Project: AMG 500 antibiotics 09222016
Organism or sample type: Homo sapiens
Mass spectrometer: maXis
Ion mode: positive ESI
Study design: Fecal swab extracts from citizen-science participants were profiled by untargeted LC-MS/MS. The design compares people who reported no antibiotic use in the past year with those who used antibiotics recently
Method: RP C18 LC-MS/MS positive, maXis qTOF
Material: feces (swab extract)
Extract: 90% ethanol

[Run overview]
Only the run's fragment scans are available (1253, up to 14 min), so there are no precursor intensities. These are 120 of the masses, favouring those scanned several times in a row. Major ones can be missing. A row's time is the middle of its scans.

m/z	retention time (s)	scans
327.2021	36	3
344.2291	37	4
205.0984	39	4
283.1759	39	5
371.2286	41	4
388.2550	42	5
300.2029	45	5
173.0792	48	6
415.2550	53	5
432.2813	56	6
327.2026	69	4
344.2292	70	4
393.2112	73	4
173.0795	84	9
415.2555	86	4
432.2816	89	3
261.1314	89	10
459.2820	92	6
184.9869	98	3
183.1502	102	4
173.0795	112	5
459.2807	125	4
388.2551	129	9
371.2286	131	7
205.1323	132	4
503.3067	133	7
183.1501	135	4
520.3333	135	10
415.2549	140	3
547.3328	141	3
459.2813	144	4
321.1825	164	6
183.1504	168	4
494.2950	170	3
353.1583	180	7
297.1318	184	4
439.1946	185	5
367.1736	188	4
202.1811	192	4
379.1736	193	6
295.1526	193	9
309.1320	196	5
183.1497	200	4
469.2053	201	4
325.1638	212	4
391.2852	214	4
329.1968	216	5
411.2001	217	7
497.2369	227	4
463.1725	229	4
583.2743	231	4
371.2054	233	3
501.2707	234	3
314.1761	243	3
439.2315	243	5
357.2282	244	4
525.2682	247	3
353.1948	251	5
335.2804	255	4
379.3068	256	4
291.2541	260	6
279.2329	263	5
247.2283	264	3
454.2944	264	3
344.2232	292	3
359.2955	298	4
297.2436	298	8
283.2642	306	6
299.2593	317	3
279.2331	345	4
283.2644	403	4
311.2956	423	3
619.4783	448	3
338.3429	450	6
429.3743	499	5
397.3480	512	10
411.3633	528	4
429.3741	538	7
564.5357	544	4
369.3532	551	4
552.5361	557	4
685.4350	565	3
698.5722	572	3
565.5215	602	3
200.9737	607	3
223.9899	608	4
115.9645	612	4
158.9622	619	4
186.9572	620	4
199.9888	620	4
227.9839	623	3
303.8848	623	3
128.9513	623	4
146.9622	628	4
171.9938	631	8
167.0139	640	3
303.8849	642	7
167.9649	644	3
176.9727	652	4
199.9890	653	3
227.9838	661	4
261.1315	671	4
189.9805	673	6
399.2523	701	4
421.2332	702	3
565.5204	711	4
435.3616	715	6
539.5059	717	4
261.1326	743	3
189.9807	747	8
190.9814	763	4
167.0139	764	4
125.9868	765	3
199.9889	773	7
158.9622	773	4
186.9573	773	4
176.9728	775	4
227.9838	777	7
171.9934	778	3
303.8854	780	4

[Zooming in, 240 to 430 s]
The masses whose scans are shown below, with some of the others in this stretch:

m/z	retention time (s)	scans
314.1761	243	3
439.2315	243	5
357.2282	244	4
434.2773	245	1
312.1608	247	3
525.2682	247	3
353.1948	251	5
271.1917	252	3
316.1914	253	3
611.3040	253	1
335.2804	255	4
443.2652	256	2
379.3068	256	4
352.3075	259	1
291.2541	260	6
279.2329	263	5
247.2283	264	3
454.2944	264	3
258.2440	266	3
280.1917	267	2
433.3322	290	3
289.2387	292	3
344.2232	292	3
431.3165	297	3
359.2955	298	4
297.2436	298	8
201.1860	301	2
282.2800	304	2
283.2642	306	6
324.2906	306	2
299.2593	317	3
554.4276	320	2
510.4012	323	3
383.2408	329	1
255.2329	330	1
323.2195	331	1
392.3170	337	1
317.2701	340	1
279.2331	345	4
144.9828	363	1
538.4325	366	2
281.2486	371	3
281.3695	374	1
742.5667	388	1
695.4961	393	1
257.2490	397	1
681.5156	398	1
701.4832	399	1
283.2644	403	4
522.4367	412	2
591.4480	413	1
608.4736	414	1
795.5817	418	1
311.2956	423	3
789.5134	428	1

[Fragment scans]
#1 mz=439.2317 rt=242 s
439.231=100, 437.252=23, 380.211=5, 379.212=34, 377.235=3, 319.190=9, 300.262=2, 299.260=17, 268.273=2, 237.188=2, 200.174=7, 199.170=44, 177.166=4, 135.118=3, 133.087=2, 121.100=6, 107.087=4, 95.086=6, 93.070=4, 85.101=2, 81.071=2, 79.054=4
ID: Ion C21H36NaO8+, likely [M+Na]+ of C21H36O8; structure open.
Chance of each structure for C21H36O8 [M+Na]+: [(2S,3S,4R)-2,3,4-triacetyloxytridecyl] acetate, CCCCCCCCCC(OC(C)=O)C(OC(C)=O)C(COC(C)=O)OC(C)=O, p=0.16; [7-acetyloxy-4,4-bis(3-acetyloxypropyl)heptyl] acetate, CC(=O)OCCCC(CCCOC(C)=O)(CCCOC(C)=O)CCCOC(C)=O, p=0.09; something else, p=0.75
Assigned peaks: m/z 79.054 C6H7+; m/z 81.071 C6H9+; m/z 85.101 C6H13+; m/z 93.070 C7H9+; m/z 95.086 C7H11+; m/z 133.087 C6H13O3+; m/z 135.118 C10H15+; m/z 199.170 C12H23O2+; m/z 299.260 C18H35O3+; m/z 439.231 C21H36NaO8+ (precursor)

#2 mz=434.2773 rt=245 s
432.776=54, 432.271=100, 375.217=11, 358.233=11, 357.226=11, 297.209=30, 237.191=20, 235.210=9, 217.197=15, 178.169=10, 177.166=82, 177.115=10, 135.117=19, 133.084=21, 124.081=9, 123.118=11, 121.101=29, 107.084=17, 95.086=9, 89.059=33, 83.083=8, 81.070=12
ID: Elutes with scan 1, and together they fit one molecule, C21H36O8, as [M+Na]+ there and [M+NH4]+ here. That would make the ion C21H40NO8+.

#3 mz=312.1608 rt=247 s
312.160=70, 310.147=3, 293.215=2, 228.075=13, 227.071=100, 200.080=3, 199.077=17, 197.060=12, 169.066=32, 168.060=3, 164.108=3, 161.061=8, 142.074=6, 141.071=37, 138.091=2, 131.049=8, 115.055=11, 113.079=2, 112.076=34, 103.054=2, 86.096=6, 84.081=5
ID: Likely Piperettine, O=C(C=CC=CC=Cc1ccc2c(c1)OCO2)N1CCCCC1 (C19H21NO3, [M+H]+). Class: Benzodioxoles.
Chance of each structure for C19H21NO3 [M+H]+: Piperettine, O=C(C=CC=CC=Cc1ccc2c(c1)OCO2)N1CCCCC1, p=0.71; something else, p=0.29
Assigned peaks: m/z 84.081 C5H10N+ tetrahydropyridinium (piperidine type); m/z 86.096 C5H12N+ from *N1CCCCC1; m/z 112.076 C6H10NO+ from *C(=O)N1CCCCC1; m/z 115.055 C9H7+; m/z 131.049 C9H7O+; m/z 141.071 C11H9+; m/z 161.061 C10H9O2+; m/z 169.066 C12H9O+; m/z 197.060 C13H9O2+; m/z 199.077 C13H11O2+ from *C=CC=CC=Cc1ccc2c(c1)OCO2; m/z 227.071 C14H11O3+ from *C(=O)C=CC=CC=Cc1ccc2c(c1)OCO2; m/z 312.160 C19H22NO3+ (precursor)

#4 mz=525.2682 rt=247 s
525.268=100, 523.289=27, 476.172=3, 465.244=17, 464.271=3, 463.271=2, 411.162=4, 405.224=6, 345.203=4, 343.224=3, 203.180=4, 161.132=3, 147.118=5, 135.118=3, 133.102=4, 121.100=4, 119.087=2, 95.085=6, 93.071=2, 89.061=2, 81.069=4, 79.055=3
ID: Neutral losses: C6H12O6 to 345.203. Low-mass fragments fit 147.118 C11H15+, 135.118 C10H15+, 133.102 C10H13+, 89.061 C4H9O2+, 81.069 C6H9+, 79.055 C6H7+. Formula: undetermined. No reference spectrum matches.

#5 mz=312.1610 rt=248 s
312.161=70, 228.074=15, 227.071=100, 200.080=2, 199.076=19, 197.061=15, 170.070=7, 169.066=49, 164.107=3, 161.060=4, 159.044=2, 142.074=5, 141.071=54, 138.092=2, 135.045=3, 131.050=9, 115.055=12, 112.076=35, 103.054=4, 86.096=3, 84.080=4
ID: Likely Piperettine, O=C(C=CC=CC=Cc1ccc2c(c1)OCO2)N1CCCCC1 (C19H21NO3, [M+H]+). Class: Benzodioxoles.
Chance of each structure for C19H21NO3 [M+H]+: Piperettine, O=C(C=CC=CC=Cc1ccc2c(c1)OCO2)N1CCCCC1, p=0.71; something else, p=0.29
Assigned peaks: m/z 103.054 C8H7+; m/z 112.076 C6H10NO+ from *C(=O)N1CCCCC1; m/z 115.055 C9H7+; m/z 131.050 C9H7O+; m/z 141.071 C11H9+; m/z 161.060 C10H9O2+; m/z 169.066 C12H9O+; m/z 197.061 C13H9O2+; m/z 199.076 C13H11O2+ from *C=CC=CC=Cc1ccc2c(c1)OCO2; m/z 227.071 C14H11O3+ from *C(=O)C=CC=CC=Cc1ccc2c(c1)OCO2; m/z 312.161 C19H22NO3+ (precursor)

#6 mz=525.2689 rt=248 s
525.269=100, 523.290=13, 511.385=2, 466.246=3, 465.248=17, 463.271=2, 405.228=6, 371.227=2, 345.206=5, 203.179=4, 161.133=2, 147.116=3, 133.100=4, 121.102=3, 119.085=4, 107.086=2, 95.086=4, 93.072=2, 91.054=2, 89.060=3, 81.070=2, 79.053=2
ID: Neutral losses: C2H4O2 to 465.248, C6H12O6 to 345.206. Low-mass fragments fit 161.133 C12H17+, 121.102 C9H13+, 119.085 C9H11+, 107.086 C8H11+, 95.086 C7H11+, 91.054 C7H7+, 89.060 C4H9O2+, 81.070 C6H9+. Often a marker: 89.060 (polyethylene glycol unit); isomers are possible. Formula: undetermined. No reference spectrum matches.

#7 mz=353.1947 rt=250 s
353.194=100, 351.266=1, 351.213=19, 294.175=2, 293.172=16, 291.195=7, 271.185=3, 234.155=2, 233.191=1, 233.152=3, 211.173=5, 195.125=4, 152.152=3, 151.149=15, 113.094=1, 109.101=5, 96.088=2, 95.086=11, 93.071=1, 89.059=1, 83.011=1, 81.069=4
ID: Ion C17H30NaO6+, likely [M+Na]+ of C17H30O6; structure open.
Chance of each structure for C17H30O6 [M+Na]+: (3,7-diacetyloxy-2,8-dimethylnonan-5-yl) acetate, CC(=O)OC(CC(OC(C)=O)C(C)C)CC(OC(C)=O)C(C)C, p=0.11; 2,2-bis(acetyloxymethyl)nonyl acetate, CCCCCCCC(COC(C)=O)(COC(C)=O)COC(C)=O, p=0.11; something else, p=0.78
Assigned peaks: m/z 81.069 C6H9+; m/z 83.011 C2H4NaO2+; m/z 89.059 C4H9O2+; m/z 95.086 C7H11+; m/z 109.101 C8H13+; m/z 151.149 C11H19+; m/z 233.152 C13H22NaO2+; m/z 233.191 C16H25O+; m/z 291.195 C16H28NaO3+; m/z 293.172 C15H26NaO4+; m/z 353.194 C17H30NaO6+ (precursor)

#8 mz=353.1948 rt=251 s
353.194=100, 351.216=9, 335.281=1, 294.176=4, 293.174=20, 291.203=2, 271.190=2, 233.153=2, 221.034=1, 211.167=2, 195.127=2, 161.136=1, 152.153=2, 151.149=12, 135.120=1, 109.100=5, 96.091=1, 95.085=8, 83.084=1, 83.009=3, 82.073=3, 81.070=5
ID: Best ion formula, uncertain: C17H30NaO6+. A better scan would help confirm this.
Assigned peaks: m/z 81.070 C6H9+; m/z 83.009 C2H4NaO2+; m/z 95.085 C7H11+; m/z 151.149 C11H19+; m/z 211.167 C11H24NaO2+; m/z 293.174 C15H26NaO4+; m/z 353.194 C17H30NaO6+ (precursor)

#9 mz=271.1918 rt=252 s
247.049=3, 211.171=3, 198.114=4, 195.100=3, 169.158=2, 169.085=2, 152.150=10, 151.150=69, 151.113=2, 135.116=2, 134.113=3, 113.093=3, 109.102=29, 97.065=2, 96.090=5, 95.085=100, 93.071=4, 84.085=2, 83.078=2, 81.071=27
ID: Ion C15H27O4+, likely [M+H]+ of C15H26O4; structure open. A better scan would help confirm this.
Assigned peaks: m/z 81.071 C6H9+; m/z 93.071 C7H9+; m/z 95.085 C7H11+; m/z 109.102 C8H13+

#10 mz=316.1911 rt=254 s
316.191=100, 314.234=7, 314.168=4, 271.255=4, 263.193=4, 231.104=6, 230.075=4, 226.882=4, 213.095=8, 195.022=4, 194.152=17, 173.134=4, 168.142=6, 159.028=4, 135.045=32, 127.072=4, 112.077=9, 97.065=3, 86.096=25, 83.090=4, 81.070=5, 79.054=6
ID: Tentatively piperettine, O=C(CCCCC=Cc1ccc2c(c1)OCO2)N1CCCCC1 or a related isomer (C19H25NO3, [M+H]+).

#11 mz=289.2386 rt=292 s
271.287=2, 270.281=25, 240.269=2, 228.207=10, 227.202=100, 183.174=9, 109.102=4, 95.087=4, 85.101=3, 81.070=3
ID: Likely Diethylene glycol monolaurate, CCCCCCCCCCCC(=O)OCCOCCO or a close isomer (C16H32O4, [M+H]+). Class: Fatty Acyls.
Assigned peaks: m/z 227.202 C14H27O2+

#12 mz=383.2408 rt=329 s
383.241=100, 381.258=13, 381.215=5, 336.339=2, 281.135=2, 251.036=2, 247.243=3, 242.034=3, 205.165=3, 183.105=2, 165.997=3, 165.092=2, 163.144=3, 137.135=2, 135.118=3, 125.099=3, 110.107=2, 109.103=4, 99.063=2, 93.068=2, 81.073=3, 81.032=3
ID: Best ion formula, uncertain: C17H31N6O4+. The call may need more than this one scan.

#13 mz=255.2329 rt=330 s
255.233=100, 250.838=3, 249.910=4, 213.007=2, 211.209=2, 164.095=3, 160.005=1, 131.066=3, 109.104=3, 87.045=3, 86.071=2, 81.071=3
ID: Best ion formula, uncertain: C16H31O2+.

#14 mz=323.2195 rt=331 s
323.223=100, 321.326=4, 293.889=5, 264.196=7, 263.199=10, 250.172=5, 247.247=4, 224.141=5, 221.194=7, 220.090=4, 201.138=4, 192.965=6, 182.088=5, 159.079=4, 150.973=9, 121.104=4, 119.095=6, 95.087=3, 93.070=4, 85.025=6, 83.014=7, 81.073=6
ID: Neutral losses: C2H4O2 to 263.199. Low-mass fragments fit 93.070 C7H9+, 83.014 C4H3O2+. Formula: undetermined. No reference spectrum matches.

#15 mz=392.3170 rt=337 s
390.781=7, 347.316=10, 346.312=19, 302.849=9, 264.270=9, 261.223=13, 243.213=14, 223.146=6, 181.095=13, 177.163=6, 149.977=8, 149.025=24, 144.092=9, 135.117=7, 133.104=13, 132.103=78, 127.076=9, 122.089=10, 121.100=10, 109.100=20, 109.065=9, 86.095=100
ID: Neutral losses: CH2O2 to 346.312. Low-mass fragments fit 135.117 C10H15+, 132.103 C6H14NO2+, 127.076 C7H11O2+. Formula: undetermined. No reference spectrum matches.

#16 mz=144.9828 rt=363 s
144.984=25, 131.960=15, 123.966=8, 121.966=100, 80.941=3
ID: Likely inorganic or metal-containing ion.

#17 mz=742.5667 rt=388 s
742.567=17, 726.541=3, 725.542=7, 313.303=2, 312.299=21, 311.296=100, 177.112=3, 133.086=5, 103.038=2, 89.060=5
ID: Tentatively CCCCCCCCCCCCCCCCCC(=O)OCCOCCOCCOCCOCCOCCOCCOCCOCCOCCO or a related isomer (C38H76O12, [M+NH4]+).
Assigned peaks: m/z 89.060 C4H9O2+; m/z 133.086 C6H13O3+; m/z 311.296 C20H39O2+; m/z 725.542 C38H77O12+; m/z 742.567 C38H80NO12+ (precursor)

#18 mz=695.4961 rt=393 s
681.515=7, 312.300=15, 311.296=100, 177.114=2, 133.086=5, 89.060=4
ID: Likely CCCCCCCCCCCCCCCCCC(=O)OCCOCCOCCOCCOCCOCCOCCOCCOCC(=O)O or a close isomer (C36H70O12, [M+H]+).
Assigned peaks: m/z 89.060 C4H9O2+; m/z 133.086 C6H13O3+; m/z 311.296 C20H39O2+

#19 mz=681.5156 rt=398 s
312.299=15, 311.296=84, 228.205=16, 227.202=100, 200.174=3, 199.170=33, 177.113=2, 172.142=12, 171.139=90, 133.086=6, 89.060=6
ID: Tentatively CCCCCCCCCCCCCCCCCC(=O)OCCOCCOCCOCCOCCOCCOCCOCCOCCO or a related isomer (C36H72O11, [M+H]+).
Assigned peaks: m/z 89.060 C4H9O2+; m/z 133.086 C6H13O3+; m/z 171.139 C10H19O2+; m/z 199.170 C12H23O2+; m/z 227.202 C14H27O2+; m/z 311.296 C20H39O2+

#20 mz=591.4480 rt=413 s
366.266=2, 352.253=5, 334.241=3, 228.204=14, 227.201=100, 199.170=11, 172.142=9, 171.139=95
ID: Likely CCCCCCCCCCCC(=O)OCCOCCOCCOCCOCCOCCOC(=O)CCCCCCC or a close isomer (C32H62O9, [M+H]+).
Assigned peaks: m/z 171.139 C10H19O2+; m/z 199.170 C12H23O2+; m/z 227.201 C14H27O2+

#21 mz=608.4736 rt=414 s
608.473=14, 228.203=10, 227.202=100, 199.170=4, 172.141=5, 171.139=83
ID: Appears at about the same time as scan 20, and the two masses fit one molecule, C32H62O9, as [M+H]+ there and [M+NH4]+ here. Tentatively CCCCCCCCCCCC(=O)OCCOCCOCCOCCOCCOCCOC(=O)CCCCCCC or a related isomer (C32H62O9, [M+NH4]+). Class: Glycerolipids.
Assigned peaks: m/z 171.139 C10H19O2+; m/z 227.202 C14H27O2+; m/z 608.473 C32H66NO9+ (precursor)

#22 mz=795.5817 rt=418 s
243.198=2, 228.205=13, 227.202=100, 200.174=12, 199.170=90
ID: Tentatively CCCCCCCCCCCC(=O)OCCOCCOCCOCCOCCOCCOCCOCCOCCOCCOC(=O)CCCCCCCCC or a related isomer (C42H82O13, [M+H]+).
Assigned peaks: m/z 199.170 C12H23O2+; m/z 227.202 C14H27O2+

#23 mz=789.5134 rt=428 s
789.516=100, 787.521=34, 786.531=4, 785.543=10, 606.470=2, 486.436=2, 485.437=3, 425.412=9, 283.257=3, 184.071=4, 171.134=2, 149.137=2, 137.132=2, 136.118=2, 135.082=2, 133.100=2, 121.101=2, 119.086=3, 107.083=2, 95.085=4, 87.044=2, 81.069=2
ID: Low-mass fragments fit 137.132 C10H17+, 119.086 C9H11+, 87.044 C4H7O2+. Formula: undetermined. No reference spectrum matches.

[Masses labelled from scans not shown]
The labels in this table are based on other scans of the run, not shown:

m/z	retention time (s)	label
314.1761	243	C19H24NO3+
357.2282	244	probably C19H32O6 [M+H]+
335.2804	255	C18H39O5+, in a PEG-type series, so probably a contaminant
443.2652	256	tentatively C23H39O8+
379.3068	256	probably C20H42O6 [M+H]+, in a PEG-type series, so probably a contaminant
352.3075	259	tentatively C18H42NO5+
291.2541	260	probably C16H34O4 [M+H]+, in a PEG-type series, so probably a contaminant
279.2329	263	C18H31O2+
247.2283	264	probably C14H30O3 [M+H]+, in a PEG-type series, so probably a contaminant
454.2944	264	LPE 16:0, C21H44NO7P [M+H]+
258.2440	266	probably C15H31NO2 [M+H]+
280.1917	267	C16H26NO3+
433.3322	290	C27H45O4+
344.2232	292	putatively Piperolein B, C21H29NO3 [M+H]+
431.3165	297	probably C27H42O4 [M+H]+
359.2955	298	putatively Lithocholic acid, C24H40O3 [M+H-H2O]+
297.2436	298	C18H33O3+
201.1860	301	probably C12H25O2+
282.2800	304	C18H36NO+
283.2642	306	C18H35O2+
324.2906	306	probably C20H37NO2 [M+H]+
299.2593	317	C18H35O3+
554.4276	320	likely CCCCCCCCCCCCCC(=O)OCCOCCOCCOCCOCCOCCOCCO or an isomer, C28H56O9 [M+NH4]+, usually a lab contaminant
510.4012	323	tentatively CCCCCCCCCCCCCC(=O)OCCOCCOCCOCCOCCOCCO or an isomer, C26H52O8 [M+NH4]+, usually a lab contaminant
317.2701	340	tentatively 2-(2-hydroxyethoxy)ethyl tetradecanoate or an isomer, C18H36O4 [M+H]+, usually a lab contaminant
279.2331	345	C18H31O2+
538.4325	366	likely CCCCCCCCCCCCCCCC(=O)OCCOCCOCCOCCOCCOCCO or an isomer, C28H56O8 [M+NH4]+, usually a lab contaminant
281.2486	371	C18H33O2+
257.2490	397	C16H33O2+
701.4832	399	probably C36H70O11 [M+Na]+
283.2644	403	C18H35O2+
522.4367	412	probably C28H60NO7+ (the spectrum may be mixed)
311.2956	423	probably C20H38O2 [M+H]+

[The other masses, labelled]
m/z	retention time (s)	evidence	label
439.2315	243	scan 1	probably C21H36O8 [M+Na]+
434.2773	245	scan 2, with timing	probably [M+NH4]+ of the molecule that gives 439.2315 (C21H36O8)
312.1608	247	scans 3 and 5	likely Piperettine, C19H21NO3 [M+H]+
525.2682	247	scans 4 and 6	unknown
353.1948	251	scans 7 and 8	probably C17H30O6 [M+Na]+
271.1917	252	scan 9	probably C15H26O4 [M+H]+
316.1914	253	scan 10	tentatively piperettine or an isomer, C19H25NO3 [M+H]+
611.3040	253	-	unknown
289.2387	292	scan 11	likely Diethylene glycol monolaurate or an isomer, C16H32O4 [M+H]+, usually a lab contaminant
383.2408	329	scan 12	tentatively C17H31N6O4+
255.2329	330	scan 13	tentatively C16H31O2+
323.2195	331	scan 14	unknown
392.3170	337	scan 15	unknown
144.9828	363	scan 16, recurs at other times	probably an inorganic or metal-containing ion (perhaps background, or a peak's tail)
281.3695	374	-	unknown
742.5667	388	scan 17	tentatively CCCCCCCCCCCCCCCCCC(=O)OCCOCCOCCOCCOCCOCCOCCOCCOCCOCCO or an isomer, C38H76O12 [M+NH4]+, usually a lab contaminant
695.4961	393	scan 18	likely CCCCCCCCCCCCCCCCCC(=O)OCCOCCOCCOCCOCCOCCOCCOCCOCC(=O)O or an isomer, C36H70O12 [M+H]+, usually a lab contaminant
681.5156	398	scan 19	tentatively CCCCCCCCCCCCCCCCCC(=O)OCCOCCOCCOCCOCCOCCOCCOCCOCCO or an isomer, C36H72O11 [M+H]+, usually a lab contaminant
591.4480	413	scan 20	likely CCCCCCCCCCCC(=O)OCCOCCOCCOCCOCCOCCOC(=O)CCCCCCC or an isomer, C32H62O9 [M+H]+, usually a lab contaminant
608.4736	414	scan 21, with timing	probably [M+NH4]+ of the molecule that gives 591.4480 (C32H62O9), usually a lab contaminant
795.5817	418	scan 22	tentatively CCCCCCCCCCCC(=O)OCCOCCOCCOCCOCCOCCOCCOCCOCCOCCOC(=O)CCCCCCCCC or an isomer, C42H82O13 [M+H]+, usually a lab contaminant
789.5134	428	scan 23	unknown

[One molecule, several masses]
- At 243 s, 2 masses probably come from one molecule, C21H36O8: 439.2315 [M+Na]+ and 434.2773 [M+NH4]+.
- At 413 s, 2 masses probably come from one molecule, likely CCCCCCCCCCCC(=O)OCCOCCOCCOCCOCCOCCOC(=O)CCCCCCC or an isomer (C32H62O9), usually a lab contaminant: 591.4480 [M+H]+ and 608.4736 [M+NH4]+.